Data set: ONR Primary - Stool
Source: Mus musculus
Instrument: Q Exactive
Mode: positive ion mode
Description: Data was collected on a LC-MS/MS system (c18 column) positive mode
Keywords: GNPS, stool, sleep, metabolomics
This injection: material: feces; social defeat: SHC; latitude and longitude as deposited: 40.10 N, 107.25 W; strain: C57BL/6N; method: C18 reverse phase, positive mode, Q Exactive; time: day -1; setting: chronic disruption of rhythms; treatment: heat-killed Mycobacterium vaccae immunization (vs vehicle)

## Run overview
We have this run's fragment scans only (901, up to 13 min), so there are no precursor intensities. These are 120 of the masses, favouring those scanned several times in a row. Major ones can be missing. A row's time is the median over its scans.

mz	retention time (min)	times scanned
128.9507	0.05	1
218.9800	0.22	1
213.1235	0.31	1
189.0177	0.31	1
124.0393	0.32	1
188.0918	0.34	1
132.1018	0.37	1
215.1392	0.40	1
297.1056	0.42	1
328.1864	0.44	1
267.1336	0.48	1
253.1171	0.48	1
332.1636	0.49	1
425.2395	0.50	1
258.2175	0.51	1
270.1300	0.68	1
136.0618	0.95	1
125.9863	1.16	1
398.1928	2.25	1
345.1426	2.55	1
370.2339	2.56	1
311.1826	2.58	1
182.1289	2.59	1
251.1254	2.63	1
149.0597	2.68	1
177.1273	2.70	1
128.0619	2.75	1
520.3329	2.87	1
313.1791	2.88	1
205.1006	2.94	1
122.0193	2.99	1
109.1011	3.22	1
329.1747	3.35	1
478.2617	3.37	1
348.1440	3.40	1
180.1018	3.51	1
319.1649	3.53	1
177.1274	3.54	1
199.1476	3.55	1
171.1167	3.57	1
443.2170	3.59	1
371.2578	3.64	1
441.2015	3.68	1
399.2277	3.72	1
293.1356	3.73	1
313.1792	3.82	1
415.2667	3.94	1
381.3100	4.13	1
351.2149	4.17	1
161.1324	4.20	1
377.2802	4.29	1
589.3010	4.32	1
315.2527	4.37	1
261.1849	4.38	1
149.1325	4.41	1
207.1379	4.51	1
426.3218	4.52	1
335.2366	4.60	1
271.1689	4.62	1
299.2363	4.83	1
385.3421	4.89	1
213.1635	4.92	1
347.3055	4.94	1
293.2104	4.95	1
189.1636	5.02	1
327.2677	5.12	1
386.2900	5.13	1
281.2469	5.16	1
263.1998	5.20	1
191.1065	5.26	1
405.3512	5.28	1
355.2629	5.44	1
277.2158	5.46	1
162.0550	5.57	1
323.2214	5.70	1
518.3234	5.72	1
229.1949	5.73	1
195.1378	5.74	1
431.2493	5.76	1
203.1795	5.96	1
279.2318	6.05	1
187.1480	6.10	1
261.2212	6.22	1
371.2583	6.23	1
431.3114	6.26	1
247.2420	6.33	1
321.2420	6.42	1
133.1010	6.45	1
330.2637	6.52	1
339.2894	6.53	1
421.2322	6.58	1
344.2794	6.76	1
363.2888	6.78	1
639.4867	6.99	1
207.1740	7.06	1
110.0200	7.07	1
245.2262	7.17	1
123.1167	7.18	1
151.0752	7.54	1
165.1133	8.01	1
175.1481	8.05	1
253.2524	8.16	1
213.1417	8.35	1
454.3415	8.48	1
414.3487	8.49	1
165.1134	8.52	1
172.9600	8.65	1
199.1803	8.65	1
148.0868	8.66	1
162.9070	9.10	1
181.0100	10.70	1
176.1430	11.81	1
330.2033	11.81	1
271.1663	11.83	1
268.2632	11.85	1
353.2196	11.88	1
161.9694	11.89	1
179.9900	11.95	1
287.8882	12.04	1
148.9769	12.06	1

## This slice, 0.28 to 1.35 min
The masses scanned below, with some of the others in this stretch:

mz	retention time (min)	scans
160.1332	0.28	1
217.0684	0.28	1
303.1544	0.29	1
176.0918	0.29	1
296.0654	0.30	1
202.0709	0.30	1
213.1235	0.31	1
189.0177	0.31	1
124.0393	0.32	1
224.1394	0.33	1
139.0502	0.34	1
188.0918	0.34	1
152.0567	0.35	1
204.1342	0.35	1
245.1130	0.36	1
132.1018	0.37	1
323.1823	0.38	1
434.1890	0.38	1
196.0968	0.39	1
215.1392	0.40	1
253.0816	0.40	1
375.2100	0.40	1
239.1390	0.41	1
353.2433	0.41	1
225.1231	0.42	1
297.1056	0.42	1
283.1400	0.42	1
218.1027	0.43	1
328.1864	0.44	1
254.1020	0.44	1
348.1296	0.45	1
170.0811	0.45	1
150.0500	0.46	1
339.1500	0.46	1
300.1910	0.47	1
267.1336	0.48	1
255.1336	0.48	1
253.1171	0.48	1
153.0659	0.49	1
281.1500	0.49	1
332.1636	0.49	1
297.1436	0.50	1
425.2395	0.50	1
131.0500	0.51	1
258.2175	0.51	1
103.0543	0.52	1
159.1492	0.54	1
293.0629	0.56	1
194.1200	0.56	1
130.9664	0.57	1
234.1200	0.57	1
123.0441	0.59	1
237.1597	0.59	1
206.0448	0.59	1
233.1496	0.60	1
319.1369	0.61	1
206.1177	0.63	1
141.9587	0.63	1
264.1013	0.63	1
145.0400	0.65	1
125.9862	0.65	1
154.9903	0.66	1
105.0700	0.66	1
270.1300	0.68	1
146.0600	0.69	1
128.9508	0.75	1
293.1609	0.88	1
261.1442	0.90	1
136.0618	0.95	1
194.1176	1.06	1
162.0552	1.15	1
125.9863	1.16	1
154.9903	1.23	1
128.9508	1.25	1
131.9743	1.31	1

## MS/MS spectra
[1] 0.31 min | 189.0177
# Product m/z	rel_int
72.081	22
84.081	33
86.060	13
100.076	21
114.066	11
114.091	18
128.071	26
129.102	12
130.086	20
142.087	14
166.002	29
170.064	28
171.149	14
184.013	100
Unknown.

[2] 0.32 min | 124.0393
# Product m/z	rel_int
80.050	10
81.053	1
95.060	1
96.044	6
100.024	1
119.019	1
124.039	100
[M+H]+ of C6H5NO2, probably nicotinic acid, O=C(O)c1cccnc1. Estimated probability 0.76. Likely class: Pyridines and derivatives.
Peak formulas, by exact mass:
- 124.039 = precursor
- 96.044 = C5H6NO+ (loss of CO)
- 80.050 = C5H6N+ (loss of CO2)
Ranked candidates for C6H5NO2 [M+H]+:
- 0.76 nicotinic acid, O=C(O)c1cccnc1
- 0.10 Isonicotinic acid, O=C(O)c1ccncc1
- 0.14 none of these

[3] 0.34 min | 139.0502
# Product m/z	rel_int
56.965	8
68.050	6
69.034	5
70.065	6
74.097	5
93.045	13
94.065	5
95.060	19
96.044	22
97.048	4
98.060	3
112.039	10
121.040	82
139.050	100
[M+H]+ of C6H6N2O2; best candidate, uncertain: Urocanic acid, O=C(O)C=Cc1cnc[nH]1. Estimated probability 0.66.
Peak formulas, by exact mass:
- 139.050 = precursor
- 121.040 = C6H5N2O+ (loss of H2O)
- 112.039 = C5H6NO2+ (loss of HCN)
- 96.044 = C5H6NO+ (loss of HNCO)
- 95.060 = C5H7N2+ (loss of CO2)
- 93.045 = C5H5N2+ (loss of CH2O2)
- 69.034 = C4H5O+ (loss of C2H2N2O)
- 68.050 = C4H6N+ (loss of C2HNO2)
Ranked candidates for C6H6N2O2 [M+H]+:
- 0.66 Urocanic acid, O=C(O)C=Cc1cnc[nH]1
- 0.34 none of these

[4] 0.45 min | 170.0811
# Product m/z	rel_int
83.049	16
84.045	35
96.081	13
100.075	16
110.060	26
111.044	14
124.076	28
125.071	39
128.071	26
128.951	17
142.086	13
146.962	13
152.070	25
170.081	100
The ion is C8H12NO3+. Estimated probability 0.95.
Peak formulas, by exact mass:
- 170.081 = precursor
- 152.070 = C8H10NO2+ (loss of H2O)
- 142.086 = C7H12NO2+ (loss of CO)
- 128.071 = C6H10NO2+ (loss of C2H2O)
- 124.076 = C7H10NO+ (loss of CH2O2)
- 111.044 = C6H7O2+ (loss of C2H5NO)
- 110.060 = C6H8NO+ (loss of C2H4O2)
- 100.075 = C5H10NO+ (loss of C3H2O2)
- 96.081 = C6H10N+ (loss of C2H2O3)
- 84.045 = C4H6NO+ (loss of C4H6O2)
- 83.049 = C5H7O+ (loss of C3H5NO2)

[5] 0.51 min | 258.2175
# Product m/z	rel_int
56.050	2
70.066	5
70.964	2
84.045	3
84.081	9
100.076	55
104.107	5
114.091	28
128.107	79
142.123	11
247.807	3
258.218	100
C13H28N3O2+; most likely C13H27N3O2 as [M+H]+. No structure assigned. Estimated probability 0.86.
Peak formulas, by exact mass:
- 258.218 = precursor
- 142.123 = C8H16NO+ (loss of C5H12N2O)
- 128.107 = C7H14NO+ (loss of C6H14N2O)
- 114.091 = C6H12NO+ (loss of C7H16N2O)
- 104.107 = C5H14NO+ (loss of C8H14N2O)
- 100.076 = C5H10NO+ (loss of C8H18N2O)
- 84.081 = C5H10N+ (loss of C8H18N2O2)
- 84.045 = C4H6NO+ (loss of C9H22N2O)
- 70.066 = C4H8N+ (loss of C9H20N2O2)
Ranked candidates for C13H27N3O2 [M+H]+:
- 0.12 CCCC(=O)NCCCCNCCCNC(C)=O (in silico)
- 0.07 CCCC(=O)NCCCNCCCCNC(C)=O (in silico)
- 0.81 none of these

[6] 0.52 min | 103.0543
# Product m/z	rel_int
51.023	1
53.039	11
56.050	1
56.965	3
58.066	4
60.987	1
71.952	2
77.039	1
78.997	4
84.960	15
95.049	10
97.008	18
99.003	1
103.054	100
The ion is C8H7+. This scan alone may not settle the call.

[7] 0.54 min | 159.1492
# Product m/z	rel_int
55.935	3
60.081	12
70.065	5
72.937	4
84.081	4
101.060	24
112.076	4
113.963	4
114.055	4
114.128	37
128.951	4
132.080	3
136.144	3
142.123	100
The ion is C8H19N2O+. Estimated probability 1.00.
Peak formulas, by exact mass:
- 142.123 = C8H16NO+ (loss of NH3)
- 114.128 = C7H16N+ (loss of CH3NO)
- 70.065 = C4H8N+ (loss of C4H11NO)
- 60.081 = C3H10N+ (loss of C5H9NO)

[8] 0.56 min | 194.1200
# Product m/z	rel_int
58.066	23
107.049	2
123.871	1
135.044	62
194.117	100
C11H16NO2+; most likely C11H15NO2 as [M+H]+. No structure assigned. Estimated probability 0.87.
Peak formulas, by exact mass:
- 194.117 = precursor
- 135.044 = C8H7O2+ (loss of C3H9N)
- 58.066 = C3H8N+ (loss of C8H8O2)
Ranked candidates for C11H15NO2 [M+H]+:
- 0.18 Butyl 4-aminobenzoate, CCCCOC(=O)c1ccc(N)cc1
- 0.04 pentyl pyridine-4-carboxylate, CCCCCOC(=O)c1ccncc1
- 0.78 none of these

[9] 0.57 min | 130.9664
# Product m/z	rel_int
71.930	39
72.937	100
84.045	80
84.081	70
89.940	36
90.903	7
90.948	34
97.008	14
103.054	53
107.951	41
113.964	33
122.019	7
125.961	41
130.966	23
Reads as iron adduct ion (FeC2H5NO2+). Estimated probability 0.97.

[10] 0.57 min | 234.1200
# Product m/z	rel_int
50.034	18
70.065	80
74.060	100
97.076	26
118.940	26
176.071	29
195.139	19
Fragments with one fitting formula: 97.076 C5H9N2+, 74.060 C3H8NO+, 70.065 C4H8N+. Often a marker: 70.065 (proline immonium); isomers are possible.

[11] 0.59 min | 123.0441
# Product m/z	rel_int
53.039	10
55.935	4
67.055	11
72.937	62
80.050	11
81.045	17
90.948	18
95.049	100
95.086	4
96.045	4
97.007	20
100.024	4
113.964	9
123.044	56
C7H7O2+; most likely C7H6O2 as [M+H]+. No structure assigned.

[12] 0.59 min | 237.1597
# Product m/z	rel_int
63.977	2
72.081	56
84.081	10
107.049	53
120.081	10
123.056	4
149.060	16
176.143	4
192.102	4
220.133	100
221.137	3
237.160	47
[M+H]+ of C13H20N2O2; best candidate, uncertain: N-(4-aminobutyl)-3-(4-hydroxyphenyl)propanimidic acid, NCCCCNC(=O)CCc1ccc(O)cc1. Estimated probability 0.63.
Peak formulas, by exact mass:
- 237.160 = precursor
- 220.133 = C13H18NO2+ (loss of NH3)
- 149.060 = C9H9O2+ (loss of C4H12N2)
- 120.081 = C8H10N+ (loss of C5H11NO2)
- 107.049 = C7H7O+ (loss of C6H14N2O)
- 84.081 = C5H10N+ (loss of C8H11NO2)
- 72.081 = C4H10N+ (loss of C9H11NO2)
Ranked candidates for C13H20N2O2 [M+H]+:
- 0.63 N-(4-aminobutyl)-3-(4-hydroxyphenyl)propanimidic acid, NCCCCNC(=O)CCc1ccc(O)cc1
- 0.04 N-(4-aminobutyl)-3-(2-hydroxyphenyl)propanamide, NCCCCNC(=O)CCc1ccccc1O
- 0.33 none of these

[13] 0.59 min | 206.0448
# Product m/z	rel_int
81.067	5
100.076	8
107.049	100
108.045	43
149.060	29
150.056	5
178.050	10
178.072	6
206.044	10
Tentative composition C10H8NO4+. Estimated probability 0.88.
Peak formulas, by exact mass:
- 206.044 = precursor
- 178.050 = C9H8NO3+ (loss of CO)
- 150.056 = C8H8NO2+ (loss of C2O2)
- 108.045 = C6H6NO+ (loss of C4H2O3)
- 107.049 = C7H7O+ (loss of C3HNO3)
Ranked candidates for C10H7NO4 [M+H]+:
- 0.42 xanthurenic acid, O=C(O)c1cc(O)c2cccc(O)c2n1
- 0.58 none of these

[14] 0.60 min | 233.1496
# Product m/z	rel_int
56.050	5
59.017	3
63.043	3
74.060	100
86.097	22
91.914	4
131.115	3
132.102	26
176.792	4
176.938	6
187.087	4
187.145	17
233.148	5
C10H21N2O4+; most likely C10H20N2O4 as [M+H]+. No structure assigned. Estimated probability 0.97. Likely class: Carboxylic acids and derivatives.
Peak formulas, by exact mass:
- 233.148 = precursor
- 187.145 = C9H19N2O2+ (loss of CH2O2)
- 132.102 = C6H14NO2+ (loss of C4H7NO2)
- 86.097 = C5H12N+ (loss of C5H9NO4)
- 74.060 = C3H8NO+ (loss of C7H13NO3)
- 56.050 = C3H6N+ (loss of C7H15NO4)

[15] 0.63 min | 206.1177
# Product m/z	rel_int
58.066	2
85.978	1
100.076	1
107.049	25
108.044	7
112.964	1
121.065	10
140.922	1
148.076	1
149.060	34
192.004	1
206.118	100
C12H16NO2+; most likely C12H15NO2 as [M+H]+. No structure assigned. Estimated probability 0.70.
Peak formulas, by exact mass:
- 206.118 = precursor
- 149.060 = C9H9O2+ (loss of C3H7N)
- 148.076 = C9H10NO+ (loss of C3H6O)
- 121.065 = C8H9O+ (loss of C4H7NO)
- 108.044 = C6H6NO+ (loss of C6H10O)
- 107.049 = C7H7O+ (loss of C5H9NO)
- 58.066 = C3H8N+ (loss of C9H8O2)
Ranked candidates for C12H15NO2 [M+H]+:
- 0.46 N-cyclopropyl-3-(4-hydroxyphenyl)propanamide, O=C(CCc1ccc(O)cc1)NC1CC1
- 0.54 none of these

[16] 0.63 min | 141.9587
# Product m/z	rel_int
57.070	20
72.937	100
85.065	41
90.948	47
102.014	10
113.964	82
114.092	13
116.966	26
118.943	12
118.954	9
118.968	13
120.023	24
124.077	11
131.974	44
Reads as inorganic or metal-containing ion. Estimated probability 0.80.

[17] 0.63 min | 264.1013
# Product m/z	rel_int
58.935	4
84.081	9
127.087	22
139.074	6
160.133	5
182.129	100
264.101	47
Ranked ion formulas (unconfirmed): C9H18N3O4S+, score 0.72. If C9H18N3O4S+: assigned ions: 182.129 C9H16N3O+, 160.133 C8H18NO2+, 127.087 C6H11N2O+, 84.081 C5H10N+.

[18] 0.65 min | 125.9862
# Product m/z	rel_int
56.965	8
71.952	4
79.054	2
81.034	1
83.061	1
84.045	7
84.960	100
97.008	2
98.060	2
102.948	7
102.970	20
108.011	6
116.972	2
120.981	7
Reads as calcium adduct ion (CaC3H4NO2+). Estimated probability 0.65.

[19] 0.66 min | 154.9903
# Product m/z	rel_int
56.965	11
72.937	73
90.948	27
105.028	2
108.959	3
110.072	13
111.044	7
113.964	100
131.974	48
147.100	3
Reads as inorganic or metal-containing ion. Estimated probability 0.80.

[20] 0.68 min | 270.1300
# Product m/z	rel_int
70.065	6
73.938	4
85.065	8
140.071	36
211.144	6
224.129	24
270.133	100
Fragments with one fitting formula: 85.065 C5H9O+, 70.065 C4H8N+. Often a marker: 70.065 (proline immonium); isomers are possible.

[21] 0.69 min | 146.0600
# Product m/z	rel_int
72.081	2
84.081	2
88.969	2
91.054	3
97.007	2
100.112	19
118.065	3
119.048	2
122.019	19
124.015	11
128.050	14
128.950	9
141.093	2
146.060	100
The ion is C9H8NO+.

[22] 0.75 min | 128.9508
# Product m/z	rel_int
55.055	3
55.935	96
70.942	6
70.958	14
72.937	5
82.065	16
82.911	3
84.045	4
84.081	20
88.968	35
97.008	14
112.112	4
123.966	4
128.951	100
Reads as inorganic or metal-containing ion. Estimated probability 0.80.

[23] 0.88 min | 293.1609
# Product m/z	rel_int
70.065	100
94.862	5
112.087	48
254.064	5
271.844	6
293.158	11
C14H21N4O3+; most likely C14H20N4O3 as [M+H]+. No structure assigned. This scan alone may not settle the call. Estimated probability 0.71.
Peak formulas, by exact mass:
- 293.158 = precursor
- 112.087 = C5H10N3+ (loss of C9H11NO3)
- 70.065 = C4H8N+

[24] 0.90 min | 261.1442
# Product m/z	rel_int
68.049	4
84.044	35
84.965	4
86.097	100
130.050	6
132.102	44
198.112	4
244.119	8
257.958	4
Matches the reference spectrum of gamma-Glutamylleucine. Formula C11H20N2O5, ion [M+H]+, structure OC(CCC(N)C(=O)O)=NC(CC(C)C)C(=O)O. No standard was run, so an isomer is possible.
Peak formulas, by exact mass:
- 244.119 = C11H18NO5+ (loss of NH3)
- 198.112 = C10H16NO3+ (loss of CH5NO2)
- 132.102 = C6H14NO2+ (loss of C5H7NO3)
- 130.050 = C5H8NO3+ (loss of C6H13NO2)
- 86.097 = C5H12N+ (loss of C6H9NO5)
- 84.044 = C4H6NO+ (loss of C7H15NO4)

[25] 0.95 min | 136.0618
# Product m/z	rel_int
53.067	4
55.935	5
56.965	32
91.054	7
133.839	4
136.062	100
The ion is C5H6N5+. This scan alone may not settle the call.

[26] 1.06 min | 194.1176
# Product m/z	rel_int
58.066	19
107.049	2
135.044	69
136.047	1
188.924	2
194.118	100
[M]+ of C11H16NO2; best candidate, uncertain: (4-carboxyphenyl)methyl-trimethylazanium, C[N+](C)(C)Cc1ccc(C(=O)O)cc1. Estimated probability 0.58.
Peak formulas, by exact mass:
- 194.118 = precursor
- 135.044 = C8H7O2+ (loss of C3H9N)
- 58.066 = C3H8N+ (loss of C8H8O2)
Ranked candidates for C11H16NO2 [M]+:
- 0.58 (4-carboxyphenyl)methyl-trimethylazanium, C[N+](C)(C)Cc1ccc(C(=O)O)cc1
- 0.06 (3-carboxyphenyl)methyl-trimethylazanium, C[N+](C)(C)Cc1cccc(C(=O)O)c1
- 0.36 none of these

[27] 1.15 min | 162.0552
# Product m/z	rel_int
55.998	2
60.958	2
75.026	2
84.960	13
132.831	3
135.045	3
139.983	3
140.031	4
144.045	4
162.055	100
Tentative composition C9H8NO2+.

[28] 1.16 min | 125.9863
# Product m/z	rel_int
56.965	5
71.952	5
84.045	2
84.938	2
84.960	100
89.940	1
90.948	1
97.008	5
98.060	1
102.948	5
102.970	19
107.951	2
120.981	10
Reads as calcium adduct ion (CaC3H4NO2+). Estimated probability 0.65.

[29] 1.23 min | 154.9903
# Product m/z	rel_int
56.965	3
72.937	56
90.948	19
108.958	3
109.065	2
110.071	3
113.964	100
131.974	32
Reads as inorganic or metal-containing ion. Estimated probability 0.80.

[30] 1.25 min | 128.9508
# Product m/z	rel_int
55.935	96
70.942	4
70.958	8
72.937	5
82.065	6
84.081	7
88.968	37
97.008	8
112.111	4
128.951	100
Reads as inorganic or metal-containing ion. Estimated probability 0.80.

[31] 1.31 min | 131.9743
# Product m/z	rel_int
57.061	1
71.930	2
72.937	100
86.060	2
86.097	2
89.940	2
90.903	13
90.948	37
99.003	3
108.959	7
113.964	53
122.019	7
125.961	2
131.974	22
Reads as inorganic or metal-containing ion. Estimated probability 0.80.

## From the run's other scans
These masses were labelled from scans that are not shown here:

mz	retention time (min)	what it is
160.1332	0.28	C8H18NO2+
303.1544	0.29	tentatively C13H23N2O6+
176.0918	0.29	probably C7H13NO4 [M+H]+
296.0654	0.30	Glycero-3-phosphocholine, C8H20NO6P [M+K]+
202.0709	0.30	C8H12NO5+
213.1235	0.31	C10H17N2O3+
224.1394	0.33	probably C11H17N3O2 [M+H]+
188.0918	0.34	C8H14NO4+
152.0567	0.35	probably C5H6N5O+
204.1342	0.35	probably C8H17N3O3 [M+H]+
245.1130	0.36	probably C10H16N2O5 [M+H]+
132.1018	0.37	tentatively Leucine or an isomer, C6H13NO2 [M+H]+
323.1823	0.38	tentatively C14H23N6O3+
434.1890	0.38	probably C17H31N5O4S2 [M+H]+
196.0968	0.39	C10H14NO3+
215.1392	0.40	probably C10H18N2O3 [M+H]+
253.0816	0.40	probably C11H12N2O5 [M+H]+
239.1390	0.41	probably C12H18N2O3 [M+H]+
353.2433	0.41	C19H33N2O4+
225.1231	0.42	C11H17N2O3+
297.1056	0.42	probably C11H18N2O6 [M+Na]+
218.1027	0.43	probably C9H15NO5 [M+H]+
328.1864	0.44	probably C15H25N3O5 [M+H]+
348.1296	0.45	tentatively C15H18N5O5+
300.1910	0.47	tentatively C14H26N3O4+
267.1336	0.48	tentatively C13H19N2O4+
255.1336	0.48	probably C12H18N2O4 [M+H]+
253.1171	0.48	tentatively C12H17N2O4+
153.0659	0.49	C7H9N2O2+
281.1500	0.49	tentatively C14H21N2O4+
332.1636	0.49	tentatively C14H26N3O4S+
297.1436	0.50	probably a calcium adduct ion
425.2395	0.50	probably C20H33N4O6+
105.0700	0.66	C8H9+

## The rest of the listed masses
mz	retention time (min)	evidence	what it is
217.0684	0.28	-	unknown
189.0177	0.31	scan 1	unknown
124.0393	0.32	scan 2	likely nicotinic acid, C6H5NO2 [M+H]+
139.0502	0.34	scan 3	tentatively Urocanic acid, C6H6N2O2 [M+H]+
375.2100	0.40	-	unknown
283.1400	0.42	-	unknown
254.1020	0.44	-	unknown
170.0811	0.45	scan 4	C8H12NO3+
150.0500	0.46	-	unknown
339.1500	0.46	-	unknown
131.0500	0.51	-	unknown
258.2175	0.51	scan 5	probably C13H27N3O2 [M+H]+
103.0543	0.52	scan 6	probably C8H7+
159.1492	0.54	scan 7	C8H19N2O+
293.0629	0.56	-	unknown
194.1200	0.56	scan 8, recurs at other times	probably C11H15NO2 [M+H]+ (perhaps background, or a peak's tail)
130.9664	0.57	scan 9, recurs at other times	probably an iron adduct ion (perhaps background, or a peak's tail)
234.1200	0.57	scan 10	unknown
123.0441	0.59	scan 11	probably C7H6O2 [M+H]+
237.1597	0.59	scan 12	tentatively N-(4-aminobutyl)-3-(4-hydroxyphenyl)propanimidic acid, C13H20N2O2 [M+H]+
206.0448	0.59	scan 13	tentatively C10H8NO4+
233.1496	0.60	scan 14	probably C10H20N2O4 [M+H]+
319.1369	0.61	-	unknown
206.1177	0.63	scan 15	probably C12H15NO2 [M+H]+
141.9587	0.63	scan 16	probably an inorganic or metal-containing ion
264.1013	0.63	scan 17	unknown
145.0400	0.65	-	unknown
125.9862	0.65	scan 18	probably a calcium adduct ion
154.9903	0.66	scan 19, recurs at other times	probably an inorganic or metal-containing ion (perhaps background, or a peak's tail)
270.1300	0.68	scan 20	unknown
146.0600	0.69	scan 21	probably C9H8NO+
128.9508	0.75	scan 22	probably an inorganic or metal-containing ion
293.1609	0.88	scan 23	probably C14H20N4O3 [M+H]+
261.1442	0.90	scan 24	putatively gamma-Glutamylleucine or an isomer, C11H20N2O5 [M+H]+
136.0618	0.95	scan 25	probably C5H6N5+
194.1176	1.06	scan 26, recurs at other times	tentatively (4-carboxyphenyl)methyl-trimethylazanium, C11H16NO2 [M]+, usually a lab contaminant (perhaps background, or a peak's tail)
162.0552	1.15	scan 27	tentatively C9H8NO2+
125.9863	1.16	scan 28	probably a calcium adduct ion
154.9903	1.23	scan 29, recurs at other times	probably an inorganic or metal-containing ion (perhaps background, or a peak's tail)
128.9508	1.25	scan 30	probably an inorganic or metal-containing ion
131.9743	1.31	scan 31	probably an inorganic or metal-containing ion